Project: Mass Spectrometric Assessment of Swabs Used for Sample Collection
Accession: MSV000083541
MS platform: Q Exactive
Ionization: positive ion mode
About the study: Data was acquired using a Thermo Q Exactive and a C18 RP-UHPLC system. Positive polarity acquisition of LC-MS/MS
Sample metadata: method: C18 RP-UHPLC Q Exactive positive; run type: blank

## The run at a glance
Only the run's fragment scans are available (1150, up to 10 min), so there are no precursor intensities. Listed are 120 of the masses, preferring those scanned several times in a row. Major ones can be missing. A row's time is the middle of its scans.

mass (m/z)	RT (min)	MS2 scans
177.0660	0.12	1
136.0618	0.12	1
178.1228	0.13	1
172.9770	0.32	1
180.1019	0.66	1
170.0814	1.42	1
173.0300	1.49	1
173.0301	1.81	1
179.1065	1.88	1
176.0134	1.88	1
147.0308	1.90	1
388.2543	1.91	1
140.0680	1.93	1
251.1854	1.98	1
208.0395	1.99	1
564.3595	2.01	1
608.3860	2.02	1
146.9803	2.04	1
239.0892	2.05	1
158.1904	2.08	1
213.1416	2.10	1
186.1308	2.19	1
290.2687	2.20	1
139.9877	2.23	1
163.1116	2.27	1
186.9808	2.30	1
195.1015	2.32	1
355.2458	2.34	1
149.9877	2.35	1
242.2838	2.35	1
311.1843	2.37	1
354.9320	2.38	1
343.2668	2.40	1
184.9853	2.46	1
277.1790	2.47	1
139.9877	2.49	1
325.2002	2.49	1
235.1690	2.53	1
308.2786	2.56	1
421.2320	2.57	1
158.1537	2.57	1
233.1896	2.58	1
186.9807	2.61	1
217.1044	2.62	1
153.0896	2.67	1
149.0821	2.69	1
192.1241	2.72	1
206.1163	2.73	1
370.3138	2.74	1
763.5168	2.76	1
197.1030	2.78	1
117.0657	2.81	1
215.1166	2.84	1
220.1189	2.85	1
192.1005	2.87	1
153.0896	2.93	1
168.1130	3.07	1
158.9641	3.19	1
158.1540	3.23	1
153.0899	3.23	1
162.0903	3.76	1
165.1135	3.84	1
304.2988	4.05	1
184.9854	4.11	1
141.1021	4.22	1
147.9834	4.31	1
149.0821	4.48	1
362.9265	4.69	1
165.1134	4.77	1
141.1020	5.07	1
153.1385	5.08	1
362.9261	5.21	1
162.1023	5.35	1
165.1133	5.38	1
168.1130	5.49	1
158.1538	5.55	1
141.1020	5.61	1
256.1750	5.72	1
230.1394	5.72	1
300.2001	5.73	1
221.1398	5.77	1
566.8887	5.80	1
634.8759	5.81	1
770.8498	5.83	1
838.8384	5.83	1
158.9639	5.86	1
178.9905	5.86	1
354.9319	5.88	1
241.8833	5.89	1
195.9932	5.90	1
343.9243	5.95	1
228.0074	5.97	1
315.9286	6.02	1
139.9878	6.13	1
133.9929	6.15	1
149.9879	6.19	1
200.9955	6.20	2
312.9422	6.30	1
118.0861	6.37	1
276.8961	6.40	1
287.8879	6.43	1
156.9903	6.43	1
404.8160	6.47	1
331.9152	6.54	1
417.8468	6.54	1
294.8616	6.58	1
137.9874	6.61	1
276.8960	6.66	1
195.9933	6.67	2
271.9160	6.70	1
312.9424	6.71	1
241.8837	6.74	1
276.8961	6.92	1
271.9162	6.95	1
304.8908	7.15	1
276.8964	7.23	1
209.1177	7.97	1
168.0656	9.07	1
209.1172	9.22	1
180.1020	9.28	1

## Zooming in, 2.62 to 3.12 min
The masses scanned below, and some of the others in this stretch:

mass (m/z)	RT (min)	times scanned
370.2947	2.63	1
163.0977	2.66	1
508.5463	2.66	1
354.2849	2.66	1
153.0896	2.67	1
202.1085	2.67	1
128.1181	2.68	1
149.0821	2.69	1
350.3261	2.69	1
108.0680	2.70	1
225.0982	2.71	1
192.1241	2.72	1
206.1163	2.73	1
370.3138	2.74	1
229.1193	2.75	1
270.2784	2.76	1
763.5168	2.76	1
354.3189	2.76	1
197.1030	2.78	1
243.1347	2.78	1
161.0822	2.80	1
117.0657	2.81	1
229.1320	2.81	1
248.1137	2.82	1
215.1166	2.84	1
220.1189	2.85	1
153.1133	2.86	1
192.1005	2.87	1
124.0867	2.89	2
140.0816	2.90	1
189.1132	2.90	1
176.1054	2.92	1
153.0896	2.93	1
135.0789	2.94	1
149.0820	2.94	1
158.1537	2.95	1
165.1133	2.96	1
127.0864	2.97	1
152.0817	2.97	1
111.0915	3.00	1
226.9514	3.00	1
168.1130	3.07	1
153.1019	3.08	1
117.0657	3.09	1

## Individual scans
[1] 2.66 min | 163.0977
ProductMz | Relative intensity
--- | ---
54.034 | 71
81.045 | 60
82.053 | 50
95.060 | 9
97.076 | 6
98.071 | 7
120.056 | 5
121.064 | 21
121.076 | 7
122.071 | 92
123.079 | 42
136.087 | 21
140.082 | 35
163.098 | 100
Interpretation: Composition C8H11N4+; not identified further. Confidence 1.00.
Assigned peaks:
54.034 C3H4N+
81.045 C4H5N2+ (C4H6N2 lost)
95.060 C5H7N2+ (C3H4N2 lost)
97.076 C5H9N2+ (C3H2N2 lost)
98.071 C4H8N3+ (C4H3N lost)
120.056 C6H6N3+ (C2H5N lost)
121.064 C6H7N3+•
121.076 C7H9N2+ (CH2N2 lost)
122.071 C6H8N3+ (C2H3N lost)
123.079 C6H9N3+•
136.087 C7H10N3+ (HCN lost)
163.098 C8H11N4+ (precursor)

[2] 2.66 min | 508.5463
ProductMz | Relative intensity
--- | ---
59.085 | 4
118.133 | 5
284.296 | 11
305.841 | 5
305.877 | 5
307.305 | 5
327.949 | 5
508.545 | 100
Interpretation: Ion formula probably C34H70NO+.

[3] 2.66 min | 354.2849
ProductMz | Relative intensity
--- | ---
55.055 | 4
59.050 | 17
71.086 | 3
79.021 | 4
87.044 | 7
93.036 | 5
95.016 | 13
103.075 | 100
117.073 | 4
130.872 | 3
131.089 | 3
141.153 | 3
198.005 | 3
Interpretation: Likely formula C17H36O6 ([M+NH4]+, ion C17H40NO6+). Confidence 0.90.
Candidates for C17H36O6 [M+NH4]+, with the chance of each:
CCCCOCCOCCOCOCCOCCOCCCC: 0.24
other: 0.76
Assigned peaks:
59.050 C3H7O+
87.044 C4H7O2+
103.075 C5H11O2+

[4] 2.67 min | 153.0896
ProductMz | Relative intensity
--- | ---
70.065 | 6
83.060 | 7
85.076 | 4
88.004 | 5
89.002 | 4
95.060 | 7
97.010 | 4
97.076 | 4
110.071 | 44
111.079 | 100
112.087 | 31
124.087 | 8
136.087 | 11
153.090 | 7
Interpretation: Precursor loses C2H2O to 111.079. Small ions: 136.087 C7H10N3+, 124.087 C6H10N3+, 110.071 C5H8N3+, 95.060 C5H7N2+, 83.060 C4H7N2+. Commonly read as 110.071 (histidine immonium), though other structures fit.

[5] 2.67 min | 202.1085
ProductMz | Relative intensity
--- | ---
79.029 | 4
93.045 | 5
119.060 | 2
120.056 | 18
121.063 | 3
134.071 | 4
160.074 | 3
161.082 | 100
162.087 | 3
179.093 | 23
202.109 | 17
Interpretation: Composition C10H12N5+; not identified further. Confidence 1.00.
Assigned peaks:
93.045 C5H5N2+
120.056 C6H6N3+ (C4H6N2 lost)
134.071 C7H8N3+ (C3H4N2 lost)
161.082 C8H9N4+ (C2H3N lost)
202.109 C10H12N5+ (precursor)

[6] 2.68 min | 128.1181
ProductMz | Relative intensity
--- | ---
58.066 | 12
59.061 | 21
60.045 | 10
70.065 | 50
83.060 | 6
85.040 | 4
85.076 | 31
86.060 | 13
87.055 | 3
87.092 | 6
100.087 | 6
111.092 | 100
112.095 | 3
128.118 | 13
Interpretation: Composition C6H14N3+; not identified further. Confidence 1.00.
Assigned peaks:
58.066 C3H8N+ (C3H6N2 lost)
59.061 C2H7N2+ (C4H7N lost)
70.065 C4H8N+ (C2H6N2 lost)
83.060 C4H7N2+ (C2H7N lost)
85.076 C4H9N2+ (C2H5N lost)
87.092 C4H11N2+ (C2H3N lost)
100.087 C4H10N3+ (C2H4 lost)
111.092 C6H11N2+ (NH3 lost)
128.118 C6H14N3+ (precursor)

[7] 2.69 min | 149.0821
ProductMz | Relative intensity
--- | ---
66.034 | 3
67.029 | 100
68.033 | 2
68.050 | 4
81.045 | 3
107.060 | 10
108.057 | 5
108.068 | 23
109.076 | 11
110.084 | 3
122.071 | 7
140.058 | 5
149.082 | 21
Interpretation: Composition C7H9N4+; not identified further. Confidence 1.00.
Assigned peaks:
67.029 C3H3N2+ (C4H6N2 lost)
107.060 C6H7N2+ (CH2N2 lost)
108.057 C5H6N3+ (C2H3N lost)
108.068 C6H8N2+•
109.076 C6H9N2+ (CN2 lost)
122.071 C6H8N3+ (HCN lost)
149.082 C7H9N4+ (precursor)

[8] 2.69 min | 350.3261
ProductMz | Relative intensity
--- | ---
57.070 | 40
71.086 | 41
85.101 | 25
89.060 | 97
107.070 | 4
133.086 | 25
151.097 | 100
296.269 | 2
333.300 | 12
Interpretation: Tentatively 2-[2-(2-tridecoxyethoxy)ethoxy]ethanol, CCCCCCCCCCCCCOCCOCCOCCO or a related isomer (C19H40O4, [M+NH4]+). Confidence 0.59.
Assigned peaks:
57.070 C4H9+
71.086 C5H11+
85.101 C6H13+
151.097 C6H15O4+
333.300 C19H41O4+ (NH3 lost)

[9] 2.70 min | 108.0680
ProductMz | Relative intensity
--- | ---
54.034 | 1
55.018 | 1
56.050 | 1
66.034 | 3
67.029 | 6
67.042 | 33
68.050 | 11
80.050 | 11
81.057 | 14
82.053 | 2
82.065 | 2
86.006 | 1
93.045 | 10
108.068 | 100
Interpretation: Precursor loses HCN to 81.057. Small ions: 93.045 C5H5N2+, 80.050 C5H6N+, 68.050 C4H6N+, 67.029 C3H3N2+, 66.034 C4H4N+.

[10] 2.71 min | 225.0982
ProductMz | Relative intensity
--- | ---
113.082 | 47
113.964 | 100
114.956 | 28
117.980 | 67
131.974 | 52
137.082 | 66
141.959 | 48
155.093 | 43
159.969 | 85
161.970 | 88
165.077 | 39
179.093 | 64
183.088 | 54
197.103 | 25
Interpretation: Ion formula probably C9H13N4O3+. Some main peaks are unassigned, so the spectrum may be mixed.

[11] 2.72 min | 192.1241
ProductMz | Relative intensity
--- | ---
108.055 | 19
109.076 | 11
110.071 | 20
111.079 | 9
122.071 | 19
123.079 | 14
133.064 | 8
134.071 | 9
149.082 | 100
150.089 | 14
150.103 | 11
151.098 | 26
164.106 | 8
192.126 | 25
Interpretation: Composition C9H14N5+; not identified further. Confidence 0.99.
Assigned peaks:
108.055 C5H6N3+ (C4H8N2 lost)
109.076 C6H9N2+ (C3H5N3 lost)
110.071 C5H8N3+ (C4H6N2 lost)
122.071 C6H8N3+ (C3H6N2 lost)
123.079 C6H9N3+•
134.071 C7H8N3+ (C2H6N2 lost)
149.082 C7H9N4+ (C2H5N lost)
150.103 C8H12N3+ (CH2N2 lost)
151.098 C7H11N4+ (C2H3N lost)
192.126 C9H14N5+ (precursor)

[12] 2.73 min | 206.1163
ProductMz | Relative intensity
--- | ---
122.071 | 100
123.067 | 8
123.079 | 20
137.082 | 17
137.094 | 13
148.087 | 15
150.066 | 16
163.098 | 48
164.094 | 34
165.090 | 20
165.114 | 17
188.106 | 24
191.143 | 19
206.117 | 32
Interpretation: Precursor loses H2O to 188.106. Small ions: 148.087 C8H10N3+, 123.067 C5H7N4+.

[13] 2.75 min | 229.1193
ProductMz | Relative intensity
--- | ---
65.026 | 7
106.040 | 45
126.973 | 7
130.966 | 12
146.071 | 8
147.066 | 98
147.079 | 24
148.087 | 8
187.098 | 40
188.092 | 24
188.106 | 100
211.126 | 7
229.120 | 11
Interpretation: Ion formula probably C11H13N6+. Confidence 0.57.
Assigned peaks:
106.040 C5H4N3+
146.071 C8H8N3+ (C3H5N3 lost)
147.066 C7H7N4+ (C4H6N2 lost)
147.079 C8H9N3+•
148.087 C8H10N3+ (C3H3N3 lost)
187.098 C10H11N4+ (CH2N2 lost)
188.106 C10H12N4+•
229.120 C11H13N6+ (precursor)

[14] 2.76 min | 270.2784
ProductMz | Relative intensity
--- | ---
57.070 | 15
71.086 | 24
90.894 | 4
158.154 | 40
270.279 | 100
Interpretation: Likely formula C17H35NO ([M+H]+, ion C17H36NO+). Confidence 0.97.
Candidates for C17H35NO [M+H]+, with the chance of each:
N,N-bis(2-ethylhexyl)formamide, CCCCC(CC)CN(C=O)CC(CC)CCCC: 0.28
N,N-dioctylformamide, CCCCCCCCN(C=O)CCCCCCCC: 0.06
N-octylnonanamide, CCCCCCCCNC(=O)CCCCCCCC: 0.04
other: 0.62
Assigned peaks:
57.070 C4H9+
71.086 C5H11+
158.154 C9H20NO+
270.279 C17H36NO+ (precursor)

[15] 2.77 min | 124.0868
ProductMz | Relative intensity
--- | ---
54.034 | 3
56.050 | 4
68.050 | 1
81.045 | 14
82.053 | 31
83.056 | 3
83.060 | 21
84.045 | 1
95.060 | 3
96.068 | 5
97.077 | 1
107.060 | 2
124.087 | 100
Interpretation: Composition C6H10N3+; not identified further. Confidence 1.00.
Assigned peaks:
54.034 C3H4N+ (C3H6N2 lost)
56.050 C3H6N+ (C3H4N2 lost)
81.045 C4H5N2+ (C2H5N lost)
83.060 C4H7N2+ (C2H3N lost)
95.060 C5H7N2+ (CH3N lost)
107.060 C6H7N2+ (NH3 lost)
124.087 C6H10N3+ (precursor)

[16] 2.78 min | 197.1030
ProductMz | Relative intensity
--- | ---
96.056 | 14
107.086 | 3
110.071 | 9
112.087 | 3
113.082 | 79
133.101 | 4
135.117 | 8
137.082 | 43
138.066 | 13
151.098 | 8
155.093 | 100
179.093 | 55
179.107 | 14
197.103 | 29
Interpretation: Likely formula C8H12N4O2 ([M+H]+, ion C8H13N4O2+). Confidence 0.97.
Assigned peaks:
96.056 C4H6N3+
110.071 C5H8N3+ (C3H5NO2 lost)
113.082 C4H9N4+ (C4H4O2 lost)
137.082 C6H9N4+ (C2H4O2 lost)
138.066 C6H8N3O+ (C2H5NO lost)
151.098 C7H11N4+ (CH2O2 lost)
155.093 C6H11N4O+ (C2H2O lost)
179.093 C8H11N4O+ (H2O lost)
197.103 C8H13N4O2+ (precursor)

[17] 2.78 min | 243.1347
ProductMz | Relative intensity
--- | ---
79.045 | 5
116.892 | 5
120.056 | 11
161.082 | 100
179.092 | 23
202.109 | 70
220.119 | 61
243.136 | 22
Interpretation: Composition C12H15N6+; not identified further. Another ion of the same compound would help confirm this. Confidence 0.95.
Assigned peaks:
120.056 C6H6N3+
161.082 C8H9N4+ (C4H6N2 lost)
202.109 C10H12N5+ (C2H3N lost)
243.136 C12H15N6+ (precursor)

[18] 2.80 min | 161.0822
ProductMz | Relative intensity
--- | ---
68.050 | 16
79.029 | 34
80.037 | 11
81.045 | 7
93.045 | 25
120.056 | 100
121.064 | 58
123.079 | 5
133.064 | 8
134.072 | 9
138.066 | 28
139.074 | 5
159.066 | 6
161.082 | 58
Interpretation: Composition C8H9N4+; not identified further. Confidence 1.00.
Assigned peaks:
68.050 C4H6N+ (C4H3N3 lost)
79.029 C4H3N2+ (C4H6N2 lost)
80.037 C4H4N2+•
81.045 C4H5N2+ (C4H4N2 lost)
93.045 C5H5N2+ (C3H4N2 lost)
120.056 C6H6N3+ (C2H3N lost)
121.064 C6H7N3+•
134.072 C7H8N3+ (HCN lost)
161.082 C8H9N4+ (precursor)

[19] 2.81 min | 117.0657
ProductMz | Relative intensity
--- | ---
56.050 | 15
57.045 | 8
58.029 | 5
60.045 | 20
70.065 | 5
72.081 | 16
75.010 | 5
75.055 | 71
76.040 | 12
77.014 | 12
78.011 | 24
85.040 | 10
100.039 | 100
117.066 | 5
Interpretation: Likely formula C4H8N2O2 ([M+H]+, ion C4H9N2O2+). Confidence 0.86. Class: Carboxylic acids and derivatives.
Candidates for C4H8N2O2 [M+H]+, with the chance of each:
N-acetyl-2-aminoacetamide, CC(=O)NC(=O)CN: 0.13
other: 0.87
Assigned peaks:
56.050 C3H6N+ (CH3NO2 lost)
57.045 C2H5N2+ (C2H4O2 lost)
58.029 C2H4NO+ (C2H5NO lost)
60.045 C2H6NO+ (C2H3NO lost)
75.055 C2H7N2O+ (C2H2O lost)
76.040 C2H6NO2+ (C2H3N lost)
85.040 C3H5N2O+ (CH4O lost)
100.039 C4H6NO2+ (NH3 lost)
117.066 C4H9N2O2+ (precursor)

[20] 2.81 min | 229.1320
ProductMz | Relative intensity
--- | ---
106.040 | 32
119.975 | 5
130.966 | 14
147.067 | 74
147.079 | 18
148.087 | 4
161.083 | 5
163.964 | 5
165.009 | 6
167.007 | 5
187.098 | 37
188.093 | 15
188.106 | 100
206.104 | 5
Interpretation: Not annotated.

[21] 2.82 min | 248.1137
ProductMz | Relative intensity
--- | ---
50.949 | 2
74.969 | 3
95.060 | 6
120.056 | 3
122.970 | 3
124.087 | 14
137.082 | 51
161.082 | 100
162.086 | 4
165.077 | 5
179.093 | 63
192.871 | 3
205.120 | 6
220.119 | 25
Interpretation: Ion formula probably C11H14N5O2+. Confidence 0.61.
Assigned peaks:
95.060 C5H7N2+
124.087 C6H10N3+
137.082 C6H9N4+
161.082 C8H9N4+ (C3H5NO2 lost)
165.077 C7H9N4O+ (C4H5NO lost)
179.093 C8H11N4O+ (C3H3NO lost)
220.119 C10H14N5O+ (CO lost)

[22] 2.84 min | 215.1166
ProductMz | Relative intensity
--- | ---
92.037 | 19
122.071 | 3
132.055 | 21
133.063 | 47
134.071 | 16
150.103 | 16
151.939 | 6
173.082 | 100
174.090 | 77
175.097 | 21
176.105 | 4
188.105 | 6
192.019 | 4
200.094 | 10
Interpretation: No annotation.

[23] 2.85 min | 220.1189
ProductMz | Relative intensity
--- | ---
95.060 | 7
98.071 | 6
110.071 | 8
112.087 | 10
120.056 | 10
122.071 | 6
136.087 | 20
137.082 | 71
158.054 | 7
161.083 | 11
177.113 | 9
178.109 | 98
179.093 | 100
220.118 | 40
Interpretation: Composition C10H14N5O+; not identified further. Confidence 0.99.
Assigned peaks:
95.060 C5H7N2+
98.071 C4H8N3+
110.071 C5H8N3+
112.087 C5H10N3+
120.056 C6H6N3+
122.071 C6H8N3+ (C4H6N2O lost)
136.087 C7H10N3+ (C3H4N2O lost)
137.082 C6H9N4+ (C4H5NO lost)
161.083 C8H9N4+ (C2H5NO lost)
178.109 C8H12N5+ (C2H2O lost)
179.093 C8H11N4O+ (C2H3N lost)
220.118 C10H14N5O+ (precursor)

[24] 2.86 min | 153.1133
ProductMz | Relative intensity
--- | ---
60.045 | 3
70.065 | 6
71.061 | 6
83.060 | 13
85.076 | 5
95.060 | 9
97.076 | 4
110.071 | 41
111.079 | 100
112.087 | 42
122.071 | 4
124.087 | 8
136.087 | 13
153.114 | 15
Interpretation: Composition C7H13N4+; not identified further. Confidence 1.00.
Assigned peaks:
70.065 C4H8N+ (C3H5N3 lost)
71.061 C3H7N2+ (C4H6N2 lost)
83.060 C4H7N2+ (C3H6N2 lost)
85.076 C4H9N2+ (C3H4N2 lost)
95.060 C5H7N2+ (C2H6N2 lost)
110.071 C5H8N3+ (C2H5N lost)
112.087 C5H10N3+ (C2H3N lost)
122.071 C6H8N3+ (CH5N lost)
124.087 C6H10N3+ (CH3N lost)
136.087 C7H10N3+ (NH3 lost)
153.114 C7H13N4+ (precursor)

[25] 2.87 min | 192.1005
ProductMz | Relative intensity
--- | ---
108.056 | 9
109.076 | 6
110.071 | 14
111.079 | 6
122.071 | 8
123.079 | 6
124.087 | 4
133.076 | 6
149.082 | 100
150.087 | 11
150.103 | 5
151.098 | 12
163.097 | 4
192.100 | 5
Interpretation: Small ions: 150.103 C8H12N3+, 149.082 C7H9N4+, 133.076 C8H9N2+, 122.071 C6H8N3+.

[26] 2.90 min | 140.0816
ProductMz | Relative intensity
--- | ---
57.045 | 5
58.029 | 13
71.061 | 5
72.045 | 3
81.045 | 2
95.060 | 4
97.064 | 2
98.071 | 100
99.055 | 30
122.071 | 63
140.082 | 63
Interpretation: Composition C6H10N3O+; not identified further. Confidence 1.00.
Assigned peaks:
57.045 C2H5N2+ (C4H5NO lost)
58.029 C2H4NO+ (C4H6N2 lost)
71.061 C3H7N2+ (C3H3NO lost)
95.060 C5H7N2+ (CH3NO lost)
98.071 C4H8N3+ (C2H2O lost)
99.055 C4H7N2O+ (C2H3N lost)
122.071 C6H8N3+ (H2O lost)
140.082 C6H10N3O+ (precursor)

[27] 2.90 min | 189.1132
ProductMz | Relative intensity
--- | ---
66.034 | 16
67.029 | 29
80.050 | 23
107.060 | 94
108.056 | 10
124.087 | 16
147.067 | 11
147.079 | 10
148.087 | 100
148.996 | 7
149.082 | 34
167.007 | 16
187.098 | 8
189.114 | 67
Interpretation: Composition C10H13N4+; not identified further. Confidence 0.97.
Assigned peaks:
66.034 C4H4N+
67.029 C3H3N2+
80.050 C5H6N+
107.060 C6H7N2+ (C4H6N2 lost)
108.056 C5H6N3+ (C5H7N lost)
124.087 C6H10N3+ (C4H3N lost)
147.067 C7H7N4+ (C3H6 lost)
147.079 C8H9N3+•
148.087 C8H10N3+ (C2H3N lost)
149.082 C7H9N4+ (C3H4 lost)
189.114 C10H13N4+ (precursor)

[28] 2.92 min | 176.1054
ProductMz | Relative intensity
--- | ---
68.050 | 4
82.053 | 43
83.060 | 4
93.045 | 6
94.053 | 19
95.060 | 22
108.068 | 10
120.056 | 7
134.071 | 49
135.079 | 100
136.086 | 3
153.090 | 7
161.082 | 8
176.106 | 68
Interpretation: Small ions: 161.082 C8H9N4+, 134.071 C7H8N3+, 120.056 C6H6N3+.

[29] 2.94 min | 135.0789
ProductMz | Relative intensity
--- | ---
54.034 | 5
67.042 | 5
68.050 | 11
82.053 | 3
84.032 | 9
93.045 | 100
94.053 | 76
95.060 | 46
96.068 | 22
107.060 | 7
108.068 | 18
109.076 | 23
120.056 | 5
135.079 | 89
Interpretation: Precursor loses HCN to 108.068. Small ions: 120.056 C6H6N3+, 107.060 C6H7N2+, 95.060 C5H7N2+, 93.045 C5H5N2+, 68.050 C4H6N+.

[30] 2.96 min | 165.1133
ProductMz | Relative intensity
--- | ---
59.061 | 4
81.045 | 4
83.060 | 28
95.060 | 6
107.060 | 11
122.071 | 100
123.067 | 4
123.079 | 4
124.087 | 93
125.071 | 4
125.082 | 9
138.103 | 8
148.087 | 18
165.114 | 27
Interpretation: Composition C8H13N4+; not identified further. Confidence 1.00.
Assigned peaks:
81.045 C4H5N2+ (C4H8N2 lost)
83.060 C4H7N2+ (C4H6N2 lost)
95.060 C5H7N2+ (C3H6N2 lost)
107.060 C6H7N2+ (C2H6N2 lost)
122.071 C6H8N3+ (C2H5N lost)
123.067 C5H7N4+ (C3H6 lost)
124.087 C6H10N3+ (C2H3N lost)
125.082 C5H9N4+ (C3H4 lost)
138.103 C7H12N3+ (HCN lost)
148.087 C8H10N3+ (NH3 lost)
165.114 C8H13N4+ (precursor)

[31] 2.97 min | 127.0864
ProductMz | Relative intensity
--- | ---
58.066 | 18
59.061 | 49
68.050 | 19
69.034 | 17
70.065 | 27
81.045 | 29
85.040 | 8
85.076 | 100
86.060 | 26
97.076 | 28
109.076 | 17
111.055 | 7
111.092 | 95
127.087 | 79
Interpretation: Likely formula C6H10N2O ([M+H]+, ion C6H11N2O+). Confidence 0.85.
Assigned peaks:
58.066 C3H8N+ (C3H3NO lost)
59.061 C2H7N2+ (C4H4O lost)
68.050 C4H6N+ (C2H5NO lost)
69.034 C4H5O+ (C2H6N2 lost)
70.065 C4H8N+ (C2H3NO lost)
81.045 C4H5N2+ (C2H6O lost)
85.040 C3H5N2O+ (C3H6 lost)
85.076 C4H9N2+ (C2H2O lost)
86.060 C4H8NO+ (C2H3N lost)
97.076 C5H9N2+ (CH2O lost)
109.076 C6H9N2+ (H2O lost)
111.055 C5H7N2O+ (CH4 lost)
127.087 C6H11N2O+ (precursor)

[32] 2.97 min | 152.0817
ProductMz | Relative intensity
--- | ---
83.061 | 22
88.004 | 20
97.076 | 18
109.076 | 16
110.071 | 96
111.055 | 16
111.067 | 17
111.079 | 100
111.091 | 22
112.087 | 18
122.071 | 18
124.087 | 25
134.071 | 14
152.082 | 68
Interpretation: Composition C7H10N3O+; not identified further. Confidence 0.98.
Assigned peaks:
83.061 C4H7N2+ (C3H3NO lost)
97.076 C5H9N2+ (C2HNO lost)
109.076 C6H9N2+ (HNCO lost)
110.071 C5H8N3+ (C2H2O lost)
111.055 C5H7N2O+ (C2H3N lost)
122.071 C6H8N3+ (CH2O lost)
124.087 C6H10N3+ (CO lost)
134.071 C7H8N3+ (H2O lost)
152.082 C7H10N3O+ (precursor)

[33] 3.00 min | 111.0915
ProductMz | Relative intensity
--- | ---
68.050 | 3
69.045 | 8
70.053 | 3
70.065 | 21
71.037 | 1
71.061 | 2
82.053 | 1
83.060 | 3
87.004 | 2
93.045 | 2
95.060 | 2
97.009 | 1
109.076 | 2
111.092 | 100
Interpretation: Composition C6H11N2+; not identified further. Confidence 1.00.
Assigned peaks:
68.050 C4H6N+ (C2H5N lost)
69.045 C3H5N2+ (C3H6 lost)
70.065 C4H8N+ (C2H3N lost)
71.061 C3H7N2+ (C3H4 lost)
83.060 C4H7N2+ (C2H4 lost)
95.060 C5H7N2+ (CH4 lost)
111.092 C6H11N2+ (precursor)

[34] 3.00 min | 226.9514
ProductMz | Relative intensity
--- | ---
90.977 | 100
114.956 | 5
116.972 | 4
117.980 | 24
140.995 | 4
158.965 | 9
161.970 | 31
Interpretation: Likely salt cluster ion. Confidence 0.80.

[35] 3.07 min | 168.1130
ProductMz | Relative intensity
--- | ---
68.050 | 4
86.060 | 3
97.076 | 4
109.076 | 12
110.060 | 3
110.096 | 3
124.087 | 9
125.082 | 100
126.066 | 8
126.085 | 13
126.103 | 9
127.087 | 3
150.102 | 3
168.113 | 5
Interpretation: Composition C8H14N3O+; not identified further.

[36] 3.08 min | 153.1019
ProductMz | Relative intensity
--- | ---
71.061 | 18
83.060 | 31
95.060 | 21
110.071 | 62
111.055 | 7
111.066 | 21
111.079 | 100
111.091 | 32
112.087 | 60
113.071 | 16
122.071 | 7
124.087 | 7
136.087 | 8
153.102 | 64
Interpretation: Ion formula probably C8H13N2O+. Another ion of the same compound would help confirm this.

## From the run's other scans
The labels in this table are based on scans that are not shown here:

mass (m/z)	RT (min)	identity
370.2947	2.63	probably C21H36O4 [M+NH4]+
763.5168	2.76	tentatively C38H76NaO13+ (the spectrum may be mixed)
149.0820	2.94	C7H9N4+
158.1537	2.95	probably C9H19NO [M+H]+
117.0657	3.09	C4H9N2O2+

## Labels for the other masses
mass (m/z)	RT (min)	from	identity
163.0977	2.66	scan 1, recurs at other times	C8H11N4+ (perhaps background, or a peak's tail)
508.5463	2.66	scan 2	tentatively C34H70NO+
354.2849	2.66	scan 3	probably C17H36O6 [M+NH4]+
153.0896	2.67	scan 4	unknown
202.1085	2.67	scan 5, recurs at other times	C10H12N5+ (perhaps background, or a peak's tail)
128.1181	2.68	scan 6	C6H14N3+
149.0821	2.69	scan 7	C7H9N4+
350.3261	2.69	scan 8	tentatively 2-[2-(2-tridecoxyethoxy)ethoxy]ethanol or an isomer, C19H40O4 [M+NH4]+, usually a lab contaminant
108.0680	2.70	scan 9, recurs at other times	unknown (perhaps background, or a peak's tail)
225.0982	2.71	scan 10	tentatively C9H13N4O3+ (the spectrum may be mixed)
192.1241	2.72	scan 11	C9H14N5+
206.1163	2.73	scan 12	unknown
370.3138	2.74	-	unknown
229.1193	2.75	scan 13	tentatively C11H13N6+
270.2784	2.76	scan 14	probably C17H35NO [M+H]+
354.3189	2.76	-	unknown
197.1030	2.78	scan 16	probably C8H12N4O2 [M+H]+
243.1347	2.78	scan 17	probably C12H15N6+
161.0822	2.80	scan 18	C8H9N4+
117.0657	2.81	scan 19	probably C4H8N2O2 [M+H]+
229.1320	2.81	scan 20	unknown
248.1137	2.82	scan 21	tentatively C11H14N5O2+
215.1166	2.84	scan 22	unknown
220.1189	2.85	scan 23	C10H14N5O+
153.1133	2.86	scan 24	C7H13N4+
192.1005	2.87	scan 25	unknown
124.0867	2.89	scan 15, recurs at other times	C6H10N3+ (perhaps background, or a peak's tail)
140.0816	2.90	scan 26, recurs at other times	C6H10N3O+ (perhaps background, or a peak's tail)
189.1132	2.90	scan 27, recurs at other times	C10H13N4+ (perhaps background, or a peak's tail)
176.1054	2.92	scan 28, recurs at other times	unknown (perhaps background, or a peak's tail)
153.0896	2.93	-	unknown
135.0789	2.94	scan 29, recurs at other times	unknown (perhaps background, or a peak's tail)
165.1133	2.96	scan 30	C8H13N4+
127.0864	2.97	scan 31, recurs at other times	probably C6H10N2O [M+H]+ (perhaps background, or a peak's tail)
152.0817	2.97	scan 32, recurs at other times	C7H10N3O+ (perhaps background, or a peak's tail)
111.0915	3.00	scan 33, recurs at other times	C6H11N2+ (perhaps background, or a peak's tail)
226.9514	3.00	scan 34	probably a salt cluster ion
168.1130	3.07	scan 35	probably C8H14N3O+
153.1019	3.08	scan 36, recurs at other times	tentatively C8H13N2O+ (perhaps background, or a peak's tail)